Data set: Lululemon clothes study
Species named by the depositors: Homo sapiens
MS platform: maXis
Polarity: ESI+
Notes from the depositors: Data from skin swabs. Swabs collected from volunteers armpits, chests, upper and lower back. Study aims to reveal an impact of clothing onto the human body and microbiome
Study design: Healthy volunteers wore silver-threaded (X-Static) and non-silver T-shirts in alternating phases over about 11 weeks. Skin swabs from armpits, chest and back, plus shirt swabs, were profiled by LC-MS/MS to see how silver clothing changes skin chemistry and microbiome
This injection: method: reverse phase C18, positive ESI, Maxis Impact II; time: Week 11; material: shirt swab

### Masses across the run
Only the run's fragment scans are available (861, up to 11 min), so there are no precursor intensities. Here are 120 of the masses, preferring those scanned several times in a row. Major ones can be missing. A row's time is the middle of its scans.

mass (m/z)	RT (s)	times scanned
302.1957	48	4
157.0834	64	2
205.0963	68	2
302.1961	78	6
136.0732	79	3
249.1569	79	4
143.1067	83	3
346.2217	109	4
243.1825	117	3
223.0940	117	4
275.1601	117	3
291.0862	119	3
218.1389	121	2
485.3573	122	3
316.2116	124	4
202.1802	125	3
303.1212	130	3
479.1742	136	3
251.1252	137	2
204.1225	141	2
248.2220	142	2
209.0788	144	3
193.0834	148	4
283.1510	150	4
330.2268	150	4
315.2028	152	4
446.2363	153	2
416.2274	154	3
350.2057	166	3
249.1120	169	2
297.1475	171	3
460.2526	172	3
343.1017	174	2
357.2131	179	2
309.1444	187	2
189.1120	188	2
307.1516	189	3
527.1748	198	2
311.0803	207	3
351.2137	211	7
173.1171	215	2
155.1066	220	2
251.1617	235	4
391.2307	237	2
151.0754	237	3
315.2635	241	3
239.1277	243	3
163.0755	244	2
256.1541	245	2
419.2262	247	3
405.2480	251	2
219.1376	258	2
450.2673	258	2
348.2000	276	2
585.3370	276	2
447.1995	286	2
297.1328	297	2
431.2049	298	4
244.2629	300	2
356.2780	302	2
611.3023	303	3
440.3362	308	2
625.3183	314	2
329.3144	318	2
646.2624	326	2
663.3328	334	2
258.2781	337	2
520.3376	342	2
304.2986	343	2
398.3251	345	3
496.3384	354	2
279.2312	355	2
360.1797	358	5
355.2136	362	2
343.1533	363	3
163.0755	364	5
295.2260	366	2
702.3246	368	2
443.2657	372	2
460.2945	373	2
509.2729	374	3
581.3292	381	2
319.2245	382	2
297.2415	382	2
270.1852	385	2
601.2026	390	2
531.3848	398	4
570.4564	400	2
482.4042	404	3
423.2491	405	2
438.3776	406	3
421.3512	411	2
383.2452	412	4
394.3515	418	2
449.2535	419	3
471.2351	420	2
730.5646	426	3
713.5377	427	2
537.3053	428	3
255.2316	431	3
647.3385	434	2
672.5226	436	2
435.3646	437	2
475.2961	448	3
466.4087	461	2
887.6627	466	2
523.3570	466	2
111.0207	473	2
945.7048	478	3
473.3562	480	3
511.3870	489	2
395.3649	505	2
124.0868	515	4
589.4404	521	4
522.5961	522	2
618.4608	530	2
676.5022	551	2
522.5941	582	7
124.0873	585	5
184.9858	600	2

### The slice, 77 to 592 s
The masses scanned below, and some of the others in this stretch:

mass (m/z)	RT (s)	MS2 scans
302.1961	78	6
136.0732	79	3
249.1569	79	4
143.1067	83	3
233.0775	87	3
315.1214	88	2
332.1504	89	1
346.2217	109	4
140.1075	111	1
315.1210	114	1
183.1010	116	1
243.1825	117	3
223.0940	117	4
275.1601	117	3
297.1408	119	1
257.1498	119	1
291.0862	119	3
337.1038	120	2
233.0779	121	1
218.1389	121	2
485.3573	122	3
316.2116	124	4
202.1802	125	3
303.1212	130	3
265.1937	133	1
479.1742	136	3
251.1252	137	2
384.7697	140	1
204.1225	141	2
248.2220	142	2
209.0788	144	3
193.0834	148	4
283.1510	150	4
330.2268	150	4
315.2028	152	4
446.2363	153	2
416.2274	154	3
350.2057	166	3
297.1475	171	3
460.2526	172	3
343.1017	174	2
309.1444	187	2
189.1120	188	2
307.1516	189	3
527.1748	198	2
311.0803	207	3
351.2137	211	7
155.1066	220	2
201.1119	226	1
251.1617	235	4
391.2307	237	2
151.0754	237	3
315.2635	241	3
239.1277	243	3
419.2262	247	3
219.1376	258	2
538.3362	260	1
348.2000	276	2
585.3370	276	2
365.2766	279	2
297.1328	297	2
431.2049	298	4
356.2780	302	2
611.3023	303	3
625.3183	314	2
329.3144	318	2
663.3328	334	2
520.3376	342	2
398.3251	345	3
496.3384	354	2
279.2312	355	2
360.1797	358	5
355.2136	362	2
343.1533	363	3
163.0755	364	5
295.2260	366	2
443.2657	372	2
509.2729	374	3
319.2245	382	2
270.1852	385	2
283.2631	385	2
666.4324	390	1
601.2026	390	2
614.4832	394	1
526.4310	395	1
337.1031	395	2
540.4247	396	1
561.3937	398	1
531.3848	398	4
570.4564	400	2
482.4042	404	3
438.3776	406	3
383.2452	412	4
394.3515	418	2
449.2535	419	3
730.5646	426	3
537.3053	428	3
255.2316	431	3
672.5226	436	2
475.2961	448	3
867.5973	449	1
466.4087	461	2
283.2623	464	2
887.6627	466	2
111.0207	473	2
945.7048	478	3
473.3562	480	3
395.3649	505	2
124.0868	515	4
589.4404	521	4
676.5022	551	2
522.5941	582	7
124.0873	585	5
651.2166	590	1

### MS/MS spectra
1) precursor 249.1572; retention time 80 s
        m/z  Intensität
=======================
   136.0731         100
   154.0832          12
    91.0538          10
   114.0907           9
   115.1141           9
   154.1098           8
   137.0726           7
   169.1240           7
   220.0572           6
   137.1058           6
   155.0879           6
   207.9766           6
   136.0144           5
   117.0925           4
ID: The ion is C12H22N2NaO2+. (p = 0.99).
Assigned peaks: m/z 114.0907 C6H12NO+; m/z 136.0731 C6H11NNaO+; m/z 137.0726 C7H9N2O+; m/z 154.0832 C6H13NNaO2+ loss of C6H9N; m/z 169.1240 C10H17O2+ loss of C2H5N2Na

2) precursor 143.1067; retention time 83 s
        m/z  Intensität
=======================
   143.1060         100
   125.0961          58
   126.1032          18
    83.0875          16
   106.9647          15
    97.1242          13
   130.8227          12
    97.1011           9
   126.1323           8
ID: Ion C8H15O2+, likely [M+H]+ of C8H14O2; structure open. (p = 0.92).
Chance of each structure for C8H14O2 [M+H]+: gamma-Octanolactone, CCCCC1CCC(=O)O1 9%; CCCC1CCCC(=O)O1 4%; none of these 87%
Assigned peaks: m/z 83.0875 C6H11+ loss of C2H4O2; m/z 97.1011 C7H13+ loss of CH2O2; m/z 125.0961 C8H13O+ loss of H2O; m/z 143.1060 C8H15O2+ precursor

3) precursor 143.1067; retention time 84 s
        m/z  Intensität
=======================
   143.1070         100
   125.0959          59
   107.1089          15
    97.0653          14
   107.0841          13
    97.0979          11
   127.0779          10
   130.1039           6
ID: Ion C8H15O2+, likely [M+H]+ of C8H14O2; structure open. (p = 0.94).
Chance of each structure for C8H14O2 [M+H]+: gamma-Octanolactone, CCCCC1CCC(=O)O1 10%; 3,6-Octanedione, CCC(=O)CCC(=O)CC 4%; 6-methylheptane-2,5-dione, CC(=O)CCC(=O)C(C)C 4%; 3-methylheptane-2,6-dione, CC(=O)CCC(C)C(C)=O 3%; 2,5-Octanedione, CCCC(=O)CCC(C)=O 3%; none of these 76%
Assigned peaks: m/z 97.0653 C6H9O+ loss of C2H6O; m/z 107.0841 C8H11+ loss of 2 H2O; m/z 125.0959 C8H13O+ loss of H2O; m/z 143.1070 C8H15O2+ precursor

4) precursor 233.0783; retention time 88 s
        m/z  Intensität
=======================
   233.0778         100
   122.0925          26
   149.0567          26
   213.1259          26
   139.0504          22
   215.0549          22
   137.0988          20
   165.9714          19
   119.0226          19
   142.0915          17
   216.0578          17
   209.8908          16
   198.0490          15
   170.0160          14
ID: The ion is C11H14NaO4+. Another ion of the same compound would help confirm this. Some main peaks are unassigned, so the spectrum may be mixed.

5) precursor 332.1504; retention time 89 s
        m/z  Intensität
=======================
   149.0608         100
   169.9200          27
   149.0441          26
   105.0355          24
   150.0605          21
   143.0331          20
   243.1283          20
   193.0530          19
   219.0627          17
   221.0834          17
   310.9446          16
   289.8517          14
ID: The ion is C18H22NO5+. (p = 0.93). Likely class: Benzene and substituted derivatives. This scan alone may not settle the call.
Assigned peaks: m/z 105.0355 C7H5O+; m/z 143.0331 C6H7O4+; m/z 149.0441 C5H9O5+; m/z 149.0608 C9H9O2+; m/z 219.0627 C12H11O4+

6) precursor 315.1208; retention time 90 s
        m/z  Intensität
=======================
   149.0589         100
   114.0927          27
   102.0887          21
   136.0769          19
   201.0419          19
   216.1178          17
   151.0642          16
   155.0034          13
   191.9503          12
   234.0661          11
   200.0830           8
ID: Ion formula probably C18H19O5+. This scan alone may not settle the call.

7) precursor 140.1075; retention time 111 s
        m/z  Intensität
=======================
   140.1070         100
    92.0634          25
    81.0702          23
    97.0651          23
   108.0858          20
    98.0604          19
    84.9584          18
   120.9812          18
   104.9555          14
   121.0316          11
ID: Ion formula probably C8H14NO+. (p = 0.64).
Chance of each structure for C8H13NO [M+H]+: 4-Butyl-2-methyloxazole, CCCCc1coc(C)n1 8%; 6-methoxyhepta-1,3,6-trien-4-amine, C=CC=C(N)CC(=C)OC 3%; none of these 89%
Assigned peaks: m/z 81.0702 C6H9+ loss of C2H5NO; m/z 97.0651 C6H9O+ loss of C2H5N; m/z 98.0604 C5H8NO+ loss of C3H6; m/z 140.1070 C8H14NO+ precursor

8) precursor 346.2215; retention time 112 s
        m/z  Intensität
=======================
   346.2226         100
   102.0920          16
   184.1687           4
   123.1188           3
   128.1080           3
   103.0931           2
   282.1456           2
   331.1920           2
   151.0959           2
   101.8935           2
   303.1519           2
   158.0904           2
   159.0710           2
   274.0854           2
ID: Mass differences fit C6H10O5 to 184.1687. Fragments with one fitting formula: 123.1188 C9H15+.

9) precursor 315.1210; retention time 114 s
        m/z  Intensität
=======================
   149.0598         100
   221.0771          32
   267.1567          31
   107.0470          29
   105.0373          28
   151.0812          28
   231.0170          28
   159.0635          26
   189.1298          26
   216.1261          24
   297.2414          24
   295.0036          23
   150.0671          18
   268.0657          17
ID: The ion is C18H19O5+. This scan alone may not settle the call. Some main peaks are unassigned, so the spectrum may be mixed.

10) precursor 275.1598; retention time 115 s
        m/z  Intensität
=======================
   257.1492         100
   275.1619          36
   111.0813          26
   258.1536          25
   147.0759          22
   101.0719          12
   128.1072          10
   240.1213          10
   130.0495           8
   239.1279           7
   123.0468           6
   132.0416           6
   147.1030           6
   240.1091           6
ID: [M+H]+ of C12H22N2O5; best candidate, uncertain: N(2)-(3-hydroxy-3-methylhexanoyl)-glutamine, CCCC(C)(O)CC(=O)NC(CCC(N)=O)C(=O)O. (p = 0.56).
Chance of each structure for C12H22N2O5 [M+H]+: N(2)-(3-hydroxy-3-methylhexanoyl)-glutamine, CCCC(C)(O)CC(=O)NC(CCC(N)=O)C(=O)O 56%; none of these 44%
Assigned peaks: m/z 101.0719 C4H9N2O+; m/z 111.0813 C7H11O+; m/z 128.1072 C7H14NO+; m/z 130.0495 C5H8NO3+; m/z 147.0759 C5H11N2O3+; m/z 147.1030 C7H15O3+; m/z 240.1213 C12H18NO4+ loss of H2O + NH3; m/z 257.1492 C12H21N2O4+ loss of H2O; m/z 275.1619 C12H23N2O5+ precursor

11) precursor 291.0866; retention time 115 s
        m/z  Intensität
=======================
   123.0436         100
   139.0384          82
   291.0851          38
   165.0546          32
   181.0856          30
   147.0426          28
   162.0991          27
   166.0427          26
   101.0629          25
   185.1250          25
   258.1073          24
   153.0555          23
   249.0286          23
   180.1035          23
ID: The ion is C15H15O6+. (p = 1.00).
Assigned peaks: m/z 123.0436 C7H7O2+; m/z 139.0384 C7H7O3+; m/z 147.0426 C9H7O2+; m/z 153.0555 C8H9O3+; m/z 165.0546 C9H9O3+; m/z 291.0851 C15H15O6+ precursor

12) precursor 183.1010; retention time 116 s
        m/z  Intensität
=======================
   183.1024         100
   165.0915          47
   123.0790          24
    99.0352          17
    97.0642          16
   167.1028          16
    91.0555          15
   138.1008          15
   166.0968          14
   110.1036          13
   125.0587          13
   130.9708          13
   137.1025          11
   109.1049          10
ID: Ion formula probably C10H15O3+.

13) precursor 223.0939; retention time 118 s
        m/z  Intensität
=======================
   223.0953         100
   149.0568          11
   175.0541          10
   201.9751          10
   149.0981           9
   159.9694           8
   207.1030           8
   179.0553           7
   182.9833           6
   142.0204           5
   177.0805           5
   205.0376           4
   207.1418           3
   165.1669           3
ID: Ion formula probably C10H16NaO4+. This scan alone may not settle the call.

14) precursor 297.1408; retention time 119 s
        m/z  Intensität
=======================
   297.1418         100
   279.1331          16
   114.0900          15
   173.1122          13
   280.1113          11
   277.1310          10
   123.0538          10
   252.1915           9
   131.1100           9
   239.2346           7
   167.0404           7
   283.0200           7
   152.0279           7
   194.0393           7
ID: Appears at about the same time as scan 10, and together they fit one molecule, C12H22N2O5, as [M+H]+ there and [M+Na]+ here. So this ion is probably C12H22N2NaO5+.

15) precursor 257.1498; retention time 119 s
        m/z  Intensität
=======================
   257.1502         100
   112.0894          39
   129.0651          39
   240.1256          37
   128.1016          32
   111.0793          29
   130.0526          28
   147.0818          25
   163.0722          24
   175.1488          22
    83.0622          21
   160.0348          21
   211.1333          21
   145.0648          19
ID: The ion is C12H21N2O4+. This scan alone may not settle the call.

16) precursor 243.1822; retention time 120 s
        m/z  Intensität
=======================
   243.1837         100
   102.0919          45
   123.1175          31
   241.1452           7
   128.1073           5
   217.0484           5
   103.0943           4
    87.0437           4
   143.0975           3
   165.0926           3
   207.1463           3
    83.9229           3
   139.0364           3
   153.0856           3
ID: Fragments with one fitting formula: 123.1175 C9H15+.

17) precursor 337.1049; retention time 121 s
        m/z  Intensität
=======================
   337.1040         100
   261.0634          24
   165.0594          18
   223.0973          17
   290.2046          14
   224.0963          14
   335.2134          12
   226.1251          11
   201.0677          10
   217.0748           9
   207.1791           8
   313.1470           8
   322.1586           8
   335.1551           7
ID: Ion formula probably C18H18NaO5+. Another ion of the same compound would help confirm this.

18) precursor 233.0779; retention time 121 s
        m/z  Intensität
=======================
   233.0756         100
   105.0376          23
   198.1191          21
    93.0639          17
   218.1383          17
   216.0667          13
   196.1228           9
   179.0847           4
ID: Ion formula probably C11H14NaO4+. Another ion of the same compound would help confirm this.

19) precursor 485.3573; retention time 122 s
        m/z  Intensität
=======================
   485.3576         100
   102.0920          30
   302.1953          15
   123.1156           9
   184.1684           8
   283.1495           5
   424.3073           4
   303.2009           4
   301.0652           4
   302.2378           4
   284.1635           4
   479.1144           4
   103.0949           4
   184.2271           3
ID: Ion formula probably C26H49N2O6+. (p = 0.54).
Chance of each structure for C26H48N2O6 [M+H]+: CC1(C)CC(OC(=O)CCC(=O)OC2CC(C)(C)N(CCO)C(C)(C)C2)CC(C)(C)N1CCO 29%; CC(O)N1C(C)(C)CC(OC(=O)CCC(=O)OC2CC(C)(C)N(C(C)O)C(C)(C)C2)CC1(C)C 12%; CCON1C(C)(C)CC(OC(=O)CCC(=O)OC2CC(C)(C)N(OCC)C(C)(C)C2)CC1(C)C 6%; none of these 53%
Assigned peaks: m/z 102.0920 C5H12NO+; m/z 123.1156 C9H15+; m/z 184.1684 C11H22NO+; m/z 302.1953 C15H28NO5+; m/z 424.3073 C24H42NO5+ loss of C2H7NO; m/z 485.3576 C26H49N2O6+ precursor

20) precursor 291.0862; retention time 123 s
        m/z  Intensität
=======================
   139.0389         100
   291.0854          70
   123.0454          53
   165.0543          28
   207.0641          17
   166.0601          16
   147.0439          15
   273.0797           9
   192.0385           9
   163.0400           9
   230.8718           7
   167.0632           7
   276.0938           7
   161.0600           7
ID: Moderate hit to epicatechin, Oc1cc(O)c2c(c1)OC(c1ccc(O)c(O)c1)C(O)C2; C15H14O6 as [M+H]+. The formula is firmer than the structure. The isomer 3`,4,4`,5,7-Pentahydroxyflavan (Oc1cc(O)c2c(c1)OC(c1ccc(O)c(O)c1)CC2O) fits about as well.
Assigned peaks: m/z 123.0454 C7H7O2+; m/z 139.0389 C7H7O3+; m/z 147.0439 C9H7O2+; m/z 161.0600 C10H9O2+; m/z 163.0400 C9H7O3+; m/z 165.0543 C9H9O3+; m/z 207.0641 C11H11O4+ loss of C4H4O2; m/z 291.0854 C15H15O6+ precursor

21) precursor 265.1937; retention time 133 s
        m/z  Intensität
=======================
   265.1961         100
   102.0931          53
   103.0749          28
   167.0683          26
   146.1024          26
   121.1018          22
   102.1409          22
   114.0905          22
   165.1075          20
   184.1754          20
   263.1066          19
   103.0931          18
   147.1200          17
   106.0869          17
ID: Fragments with one fitting formula: 121.1018 C9H13+, 106.0869 C4H12NO2+, 102.0931 C5H12NO+.

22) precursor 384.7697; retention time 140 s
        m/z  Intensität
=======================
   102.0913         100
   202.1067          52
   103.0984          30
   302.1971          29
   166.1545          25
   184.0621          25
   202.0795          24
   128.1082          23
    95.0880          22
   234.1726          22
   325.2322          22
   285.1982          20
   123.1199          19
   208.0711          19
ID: Fragments with one fitting formula: 103.0984 C3H11N4+.

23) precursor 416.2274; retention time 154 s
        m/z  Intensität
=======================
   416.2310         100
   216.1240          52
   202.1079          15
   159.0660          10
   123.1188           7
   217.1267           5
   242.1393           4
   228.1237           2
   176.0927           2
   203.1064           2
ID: Ion C20H34NO8+, likely [M+H]+ of C20H33NO8; structure open. (p = 0.96).
Chance of each structure for C20H33NO8 [M+H]+: COC(=O)CCC(=O)OCCN1C(C)(C)CC(OC(=O)CCC(=O)O)CC1(C)C (in silico) 17%; none of these 83%
Assigned peaks: m/z 123.1188 C9H15+; m/z 159.0660 C7H11O4+; m/z 202.1079 C9H16NO4+; m/z 216.1240 C10H18NO4+; m/z 242.1393 C12H20NO4+; m/z 416.2310 C20H34NO8+ precursor

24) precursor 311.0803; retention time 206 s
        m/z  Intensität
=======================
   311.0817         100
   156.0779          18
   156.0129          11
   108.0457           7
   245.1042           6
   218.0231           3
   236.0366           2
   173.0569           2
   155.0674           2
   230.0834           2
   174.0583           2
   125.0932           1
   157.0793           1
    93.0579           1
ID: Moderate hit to Sulfadimethoxine, COc1cc(NS(=O)(=O)c2ccc(N)cc2)nc(OC)n1; C12H14N4O4S as [M+H]+. The formula is firmer than the structure. Alternative with the same formula: Sulfadoxine (COc1ncnc(NS(=O)(=O)c2ccc(N)cc2)c1OC).
Assigned peaks: m/z 108.0457 C6H6NO+; m/z 156.0129 C6H6NO2S+; m/z 156.0779 C6H10N3O2+; m/z 173.0569 C6H9N2O4+; m/z 218.0231 C6H8N3O4S+ loss of C6H7N; m/z 236.0366 C11H10NO3S+ loss of CH5N3O; m/z 245.1042 C12H13N4O2+ loss of H2O2S; m/z 311.0817 C12H15N4O4S+ precursor

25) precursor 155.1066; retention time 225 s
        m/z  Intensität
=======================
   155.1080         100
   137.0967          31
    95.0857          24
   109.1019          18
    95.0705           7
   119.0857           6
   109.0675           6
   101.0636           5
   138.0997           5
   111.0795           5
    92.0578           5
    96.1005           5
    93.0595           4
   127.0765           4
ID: The ion is C9H15O2+. (p = 1.00).
Assigned peaks: m/z 95.0857 C7H11+ loss of C2H4O2; m/z 109.1019 C8H13+ loss of CH2O2; m/z 111.0795 C7H11O+ loss of C2H4O; m/z 119.0857 C9H11+ loss of 2 H2O; m/z 127.0765 C7H11O2+ loss of C2H4; m/z 137.0967 C9H13O+ loss of H2O; m/z 155.1080 C9H15O2+ precursor

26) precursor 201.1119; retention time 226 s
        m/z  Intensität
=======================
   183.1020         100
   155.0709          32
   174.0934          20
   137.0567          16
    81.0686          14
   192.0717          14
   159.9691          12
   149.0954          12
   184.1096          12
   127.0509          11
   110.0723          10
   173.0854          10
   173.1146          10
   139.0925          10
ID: Ion formula probably C10H17O4+. (p = 0.68).
Assigned peaks: m/z 81.0686 C6H9+; m/z 155.0709 C8H11O3+ loss of C2H6O; m/z 183.1020 C10H15O3+ loss of H2O

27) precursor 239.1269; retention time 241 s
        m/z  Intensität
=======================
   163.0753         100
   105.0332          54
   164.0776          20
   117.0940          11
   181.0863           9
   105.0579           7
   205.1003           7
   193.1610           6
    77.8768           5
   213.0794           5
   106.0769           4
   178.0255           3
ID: Ion C13H19O4+, likely [M+H]+ of C13H18O4; structure open. (p = 0.97). Likely class: Benzene and substituted derivatives.
Assigned peaks: m/z 105.0332 C7H5O+; m/z 163.0753 C10H11O2+ loss of C3H8O2; m/z 181.0863 C10H13O3+ loss of C3H6O

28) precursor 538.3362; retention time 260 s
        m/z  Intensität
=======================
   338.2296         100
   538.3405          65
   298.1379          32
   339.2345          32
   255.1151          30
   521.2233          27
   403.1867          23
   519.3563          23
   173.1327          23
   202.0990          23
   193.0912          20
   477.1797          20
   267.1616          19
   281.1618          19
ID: No annotation.

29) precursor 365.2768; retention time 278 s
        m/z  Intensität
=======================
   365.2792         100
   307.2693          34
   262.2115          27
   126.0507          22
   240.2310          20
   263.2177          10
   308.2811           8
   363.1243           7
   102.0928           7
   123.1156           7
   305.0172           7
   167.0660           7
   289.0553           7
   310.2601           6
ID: Lauramidopropyl betaine, CCCCCCCCCCCC(=O)NCCC[N+](C)(C)CC(=O)[O-] or a close isomer (C19H38N2O3, [M+Na]+). (p = 1.00).
Assigned peaks: m/z 102.0928 C5H12NO+; m/z 126.0507 C4H9NNaO2+; m/z 167.0660 C7H12NaO3+; m/z 240.2310 C15H30NO+; m/z 262.2115 C15H29NNaO+; m/z 307.2693 C17H36N2NaO+ loss of C2H2O2; m/z 365.2792 C19H38N2NaO3+ precursor

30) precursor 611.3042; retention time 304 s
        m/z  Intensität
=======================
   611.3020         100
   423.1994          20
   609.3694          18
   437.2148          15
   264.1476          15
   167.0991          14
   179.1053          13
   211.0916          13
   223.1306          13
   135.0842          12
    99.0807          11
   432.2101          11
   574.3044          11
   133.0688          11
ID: The ion is C29H48NaO12+. (p = 0.93). Likely class: Glycerolipids. Another ion of the same compound would help confirm this.
Assigned peaks: m/z 99.0807 C6H11O+; m/z 611.3020 C29H48NaO12+ precursor

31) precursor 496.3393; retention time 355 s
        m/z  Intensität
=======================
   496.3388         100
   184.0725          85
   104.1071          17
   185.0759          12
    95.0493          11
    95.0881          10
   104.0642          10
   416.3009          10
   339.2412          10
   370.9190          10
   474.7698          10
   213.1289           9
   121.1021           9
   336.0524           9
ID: Fragments are those of a lysophosphatidylcholine. Mass fits LPC 16:0, C24H50NO7P, as [M+H]+.
Assigned peaks: m/z 95.0493 C6H7O+; m/z 104.1071 C5H14NO+; m/z 121.1021 C9H13+; m/z 184.0725 C5H15NO4P+; m/z 213.1289 C15H17O+; m/z 496.3388 C24H51NO7P+ precursor

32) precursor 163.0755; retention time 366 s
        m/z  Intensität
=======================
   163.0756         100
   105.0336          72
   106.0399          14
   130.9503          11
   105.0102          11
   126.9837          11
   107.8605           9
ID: Ion C10H11O2+, likely [M+H]+ of C10H10O2; structure open. (p = 0.95).
Chance of each structure for C10H10O2 [M+H]+: Benzoylacetone, CC(=O)CC(=O)c1ccccc1 41%; Allyl benzoate, C=CCOC(=O)c1ccccc1 11%; 1-(7-methoxycyclohepta-1,3,4,6-tetraen-1-yl)ethanone, COC1=CC=C=CC=C1C(C)=O 7%; none of these 41%
Assigned peaks: m/z 105.0336 C7H5O+ loss of C3H6O; m/z 163.0756 C10H11O2+ precursor

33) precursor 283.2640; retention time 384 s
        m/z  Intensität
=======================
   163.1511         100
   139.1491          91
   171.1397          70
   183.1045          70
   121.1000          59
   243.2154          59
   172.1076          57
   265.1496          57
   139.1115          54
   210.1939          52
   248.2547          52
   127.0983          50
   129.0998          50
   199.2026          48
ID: Ion formula probably C18H35O2+. Some main peaks are unassigned, so the spectrum may be mixed.

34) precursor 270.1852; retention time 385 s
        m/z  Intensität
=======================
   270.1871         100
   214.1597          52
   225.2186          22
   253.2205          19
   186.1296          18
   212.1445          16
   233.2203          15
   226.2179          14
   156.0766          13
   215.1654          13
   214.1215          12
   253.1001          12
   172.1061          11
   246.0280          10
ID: Ion formula probably C18H24NO+.

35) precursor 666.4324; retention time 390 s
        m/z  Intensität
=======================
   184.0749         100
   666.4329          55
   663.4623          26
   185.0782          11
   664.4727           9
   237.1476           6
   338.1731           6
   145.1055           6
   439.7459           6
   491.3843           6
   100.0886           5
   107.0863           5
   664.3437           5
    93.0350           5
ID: Ion formula probably C33H65NO10P+. (p = 0.57).
Assigned peaks: m/z 93.0350 C6H5O+; m/z 107.0863 C8H11+; m/z 237.1476 C14H21O3+; m/z 491.3843 C27H56O5P+; m/z 666.4329 C33H65NO10P+ precursor

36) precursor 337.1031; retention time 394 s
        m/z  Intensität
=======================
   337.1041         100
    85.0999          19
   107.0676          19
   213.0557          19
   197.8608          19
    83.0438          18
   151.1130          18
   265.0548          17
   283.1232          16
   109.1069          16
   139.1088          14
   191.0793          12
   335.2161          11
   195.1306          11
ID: Ion formula probably C18H18NaO5+. Another ion of the same compound would help confirm this.

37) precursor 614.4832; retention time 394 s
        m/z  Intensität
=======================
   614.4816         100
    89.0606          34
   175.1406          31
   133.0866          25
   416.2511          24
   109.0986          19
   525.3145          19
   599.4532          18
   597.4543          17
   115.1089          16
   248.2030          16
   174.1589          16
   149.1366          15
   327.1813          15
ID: Ion formula probably C31H68NO10+. (p = 0.57).
Assigned peaks: m/z 89.0606 C4H9O2+; m/z 133.0866 C6H13O3+; m/z 248.2030 C16H26NO+; m/z 327.1813 C17H27O6+; m/z 416.2511 C17H38NO10+; m/z 597.4543 C31H65O10+ loss of NH3; m/z 614.4816 C31H68NO10+ precursor

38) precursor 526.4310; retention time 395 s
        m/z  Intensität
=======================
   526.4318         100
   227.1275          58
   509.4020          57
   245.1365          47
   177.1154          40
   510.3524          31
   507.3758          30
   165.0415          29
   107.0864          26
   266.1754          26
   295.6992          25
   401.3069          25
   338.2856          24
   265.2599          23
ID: Ion formula probably C27H60NO8+. This scan alone may not settle the call. (p = 0.86).
Assigned peaks: m/z 107.0864 C8H11+; m/z 227.1275 C12H19O4+; m/z 245.1365 C12H21O5+; m/z 266.1754 C15H24NO3+; m/z 509.4020 C27H57O8+ loss of NH3; m/z 526.4318 C27H60NO8+ precursor

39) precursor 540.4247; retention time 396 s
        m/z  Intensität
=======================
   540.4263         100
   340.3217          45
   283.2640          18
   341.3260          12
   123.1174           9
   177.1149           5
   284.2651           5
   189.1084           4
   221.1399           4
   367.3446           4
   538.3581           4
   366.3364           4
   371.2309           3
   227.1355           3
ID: Ion formula probably C31H58NO6+. (p = 0.57).
Assigned peaks: m/z 123.1174 C9H15+; m/z 283.2640 C18H35O2+; m/z 340.3217 C21H42NO2+; m/z 366.3364 C23H44NO2+; m/z 540.4263 C31H58NO6+ precursor

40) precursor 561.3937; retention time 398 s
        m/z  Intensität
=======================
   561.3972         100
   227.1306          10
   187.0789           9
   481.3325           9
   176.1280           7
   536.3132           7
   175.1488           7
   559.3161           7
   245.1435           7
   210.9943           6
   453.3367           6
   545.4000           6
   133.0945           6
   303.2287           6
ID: Ion formula probably C28H58NaO9+. Another ion of the same compound would help confirm this.

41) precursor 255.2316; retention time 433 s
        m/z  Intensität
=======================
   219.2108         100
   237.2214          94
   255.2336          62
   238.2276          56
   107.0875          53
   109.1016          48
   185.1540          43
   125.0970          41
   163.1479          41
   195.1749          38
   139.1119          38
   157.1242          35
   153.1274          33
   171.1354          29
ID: The ion is C16H31O2+. (p = 1.00).
Assigned peaks: m/z 109.1016 C8H13+; m/z 125.0970 C8H13O+; m/z 139.1119 C9H15O+; m/z 153.1274 C10H17O+; m/z 157.1242 C9H17O2+ loss of C7H14; m/z 185.1540 C11H21O2+ loss of C5H10; m/z 195.1749 C13H23O+ loss of C3H8O; m/z 219.2108 C16H27+ loss of 2 H2O; m/z 237.2214 C16H29O+ loss of H2O; m/z 255.2336 C16H31O2+ precursor

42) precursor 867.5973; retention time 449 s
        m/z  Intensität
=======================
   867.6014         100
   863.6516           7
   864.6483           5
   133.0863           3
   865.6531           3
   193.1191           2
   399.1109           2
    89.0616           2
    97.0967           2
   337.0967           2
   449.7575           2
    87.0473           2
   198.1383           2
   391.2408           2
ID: Fragments with one fitting formula: 89.0616 C4H9O2+. Often a marker: 89.0616 (polyethylene glycol unit); isomers are possible.

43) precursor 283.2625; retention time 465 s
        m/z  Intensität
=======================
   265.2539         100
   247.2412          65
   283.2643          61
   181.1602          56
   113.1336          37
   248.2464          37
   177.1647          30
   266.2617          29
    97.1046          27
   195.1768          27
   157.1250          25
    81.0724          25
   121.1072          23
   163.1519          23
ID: The ion is C18H35O2+. (p = 1.00).
Assigned peaks: m/z 113.1336 C8H17+; m/z 181.1602 C12H21O+; m/z 195.1768 C13H23O+ loss of C5H12O; m/z 247.2412 C18H31+ loss of 2 H2O; m/z 265.2539 C18H33O+ loss of H2O; m/z 283.2643 C18H35O2+ precursor

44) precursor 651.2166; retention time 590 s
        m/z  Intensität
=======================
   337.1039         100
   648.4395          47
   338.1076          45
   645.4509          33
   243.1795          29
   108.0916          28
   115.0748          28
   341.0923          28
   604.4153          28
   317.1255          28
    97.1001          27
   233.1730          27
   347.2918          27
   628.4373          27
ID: Fragments with one fitting formula: 97.1001 C7H13+.

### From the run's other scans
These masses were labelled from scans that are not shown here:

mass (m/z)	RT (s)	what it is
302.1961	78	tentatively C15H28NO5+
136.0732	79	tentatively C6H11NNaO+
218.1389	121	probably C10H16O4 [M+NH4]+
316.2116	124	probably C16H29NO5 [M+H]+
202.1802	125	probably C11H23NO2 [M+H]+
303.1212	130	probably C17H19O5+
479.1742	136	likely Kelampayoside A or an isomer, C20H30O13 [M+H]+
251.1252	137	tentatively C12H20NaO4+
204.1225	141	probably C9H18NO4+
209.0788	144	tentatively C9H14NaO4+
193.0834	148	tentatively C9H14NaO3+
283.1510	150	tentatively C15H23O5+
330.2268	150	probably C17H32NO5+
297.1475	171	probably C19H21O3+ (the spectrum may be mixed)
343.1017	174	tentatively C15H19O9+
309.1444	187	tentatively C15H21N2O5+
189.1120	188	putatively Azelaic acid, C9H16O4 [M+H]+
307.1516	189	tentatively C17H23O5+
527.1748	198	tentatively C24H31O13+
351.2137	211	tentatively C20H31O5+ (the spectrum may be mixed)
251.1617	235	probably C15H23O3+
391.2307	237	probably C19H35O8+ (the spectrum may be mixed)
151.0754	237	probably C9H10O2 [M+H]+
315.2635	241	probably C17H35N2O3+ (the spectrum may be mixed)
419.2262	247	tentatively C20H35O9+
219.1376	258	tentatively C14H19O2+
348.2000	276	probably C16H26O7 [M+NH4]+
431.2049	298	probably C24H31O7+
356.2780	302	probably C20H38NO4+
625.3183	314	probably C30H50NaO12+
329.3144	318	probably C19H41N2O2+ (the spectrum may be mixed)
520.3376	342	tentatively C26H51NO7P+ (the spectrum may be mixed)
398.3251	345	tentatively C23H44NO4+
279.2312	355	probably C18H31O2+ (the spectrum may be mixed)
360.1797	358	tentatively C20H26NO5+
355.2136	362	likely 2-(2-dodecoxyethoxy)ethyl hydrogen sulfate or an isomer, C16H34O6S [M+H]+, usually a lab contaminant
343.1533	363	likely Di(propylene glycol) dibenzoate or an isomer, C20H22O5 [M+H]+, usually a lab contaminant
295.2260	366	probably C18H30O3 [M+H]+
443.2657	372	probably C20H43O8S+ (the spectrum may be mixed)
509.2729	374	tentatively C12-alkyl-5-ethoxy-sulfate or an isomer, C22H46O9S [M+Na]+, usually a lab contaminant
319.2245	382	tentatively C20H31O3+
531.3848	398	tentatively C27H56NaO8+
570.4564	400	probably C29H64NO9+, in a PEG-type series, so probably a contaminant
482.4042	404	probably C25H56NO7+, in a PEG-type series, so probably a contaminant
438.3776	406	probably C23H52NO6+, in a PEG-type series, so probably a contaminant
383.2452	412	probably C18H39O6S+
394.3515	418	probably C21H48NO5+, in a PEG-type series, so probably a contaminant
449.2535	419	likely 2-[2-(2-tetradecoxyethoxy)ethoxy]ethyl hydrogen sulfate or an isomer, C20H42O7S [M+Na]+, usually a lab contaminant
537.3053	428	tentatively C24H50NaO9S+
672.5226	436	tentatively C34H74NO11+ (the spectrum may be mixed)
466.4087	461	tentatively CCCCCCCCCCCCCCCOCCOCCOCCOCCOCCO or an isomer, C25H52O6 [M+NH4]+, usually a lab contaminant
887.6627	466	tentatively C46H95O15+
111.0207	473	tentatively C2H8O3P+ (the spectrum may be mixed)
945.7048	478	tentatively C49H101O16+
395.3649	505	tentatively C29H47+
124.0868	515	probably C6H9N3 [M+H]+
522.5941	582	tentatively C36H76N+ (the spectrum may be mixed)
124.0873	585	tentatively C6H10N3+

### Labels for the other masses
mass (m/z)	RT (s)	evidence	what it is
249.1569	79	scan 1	C12H22N2NaO2+
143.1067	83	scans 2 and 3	probably C8H14O2 [M+H]+
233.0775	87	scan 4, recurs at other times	probably C11H14NaO4+ (the spectrum may be mixed) (perhaps background, or a peak's tail)
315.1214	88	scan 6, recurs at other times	tentatively C18H19O5+ (perhaps background, or a peak's tail)
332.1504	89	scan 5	probably C18H22NO5+
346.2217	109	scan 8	unknown
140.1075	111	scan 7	tentatively C8H14NO+
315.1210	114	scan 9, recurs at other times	probably C18H19O5+ (the spectrum may be mixed) (perhaps background, or a peak's tail)
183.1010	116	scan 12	tentatively C10H15O3+
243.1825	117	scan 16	unknown
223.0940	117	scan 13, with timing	probably [M+Na]+ of the molecule that gives 218.1389 (C10H16O4)
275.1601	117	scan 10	tentatively N(2)-(3-hydroxy-3-methylhexanoyl)-glutamine, C12H22N2O5 [M+H]+
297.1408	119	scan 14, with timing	probably [M+Na]+ of the molecule that gives 275.1601 (tentatively N(2)-(3-hydroxy-3-methylhexanoyl)-glutamine)
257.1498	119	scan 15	probably C12H21N2O4+
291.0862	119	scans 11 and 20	tentatively epicatechin or an isomer, C15H14O6 [M+H]+
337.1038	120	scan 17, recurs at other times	tentatively C18H18NaO5+ (perhaps background, or a peak's tail)
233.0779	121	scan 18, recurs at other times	tentatively C11H14NaO4+ (perhaps background, or a peak's tail)
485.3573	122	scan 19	tentatively C26H49N2O6+
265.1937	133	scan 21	unknown
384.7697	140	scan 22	unknown
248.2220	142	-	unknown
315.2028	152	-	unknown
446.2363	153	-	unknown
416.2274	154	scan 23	probably C20H33NO8 [M+H]+
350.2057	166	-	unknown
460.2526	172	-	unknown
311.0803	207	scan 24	tentatively Sulfadimethoxine or an isomer, C12H14N4O4S [M+H]+, often an added standard
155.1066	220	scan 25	C9H15O2+
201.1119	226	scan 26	tentatively C10H17O4+
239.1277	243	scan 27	probably C13H18O4 [M+H]+
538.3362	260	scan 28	unknown
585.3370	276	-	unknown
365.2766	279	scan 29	Lauramidopropyl betaine or an isomer, C19H38N2O3 [M+Na]+, usually a lab contaminant
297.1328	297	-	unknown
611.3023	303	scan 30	probably C29H48NaO12+
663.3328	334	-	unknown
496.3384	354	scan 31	LPC 16:0, C24H50NO7P [M+H]+
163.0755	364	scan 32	probably C10H10O2 [M+H]+
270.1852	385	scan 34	tentatively C18H24NO+
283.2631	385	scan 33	tentatively C18H35O2+ (the spectrum may be mixed)
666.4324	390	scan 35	tentatively C33H65NO10P+
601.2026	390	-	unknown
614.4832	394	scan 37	tentatively C31H68NO10+, in a PEG-type series, so probably a contaminant
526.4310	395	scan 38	tentatively C27H60NO8+, in a PEG-type series, so probably a contaminant
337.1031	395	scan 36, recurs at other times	tentatively C18H18NaO5+ (perhaps background, or a peak's tail)
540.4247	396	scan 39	tentatively C31H58NO6+
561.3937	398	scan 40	tentatively C28H58NaO9+
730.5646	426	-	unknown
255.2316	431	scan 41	C16H31O2+
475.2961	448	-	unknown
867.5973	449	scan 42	unknown
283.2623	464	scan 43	C18H35O2+
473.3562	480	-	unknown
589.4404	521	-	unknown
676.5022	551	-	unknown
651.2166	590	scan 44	unknown

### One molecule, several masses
- At 117 s, 2 masses probably come from one molecule, tentatively N(2)-(3-hydroxy-3-methylhexanoyl)-glutamine (C12H22N2O5): 275.1601 [M+H]+ and 297.1408 [M+Na]+.
- At 121 s, 2 masses probably come from one molecule, C10H16O4: 218.1389 [M+NH4]+ and 223.0940 [M+Na]+.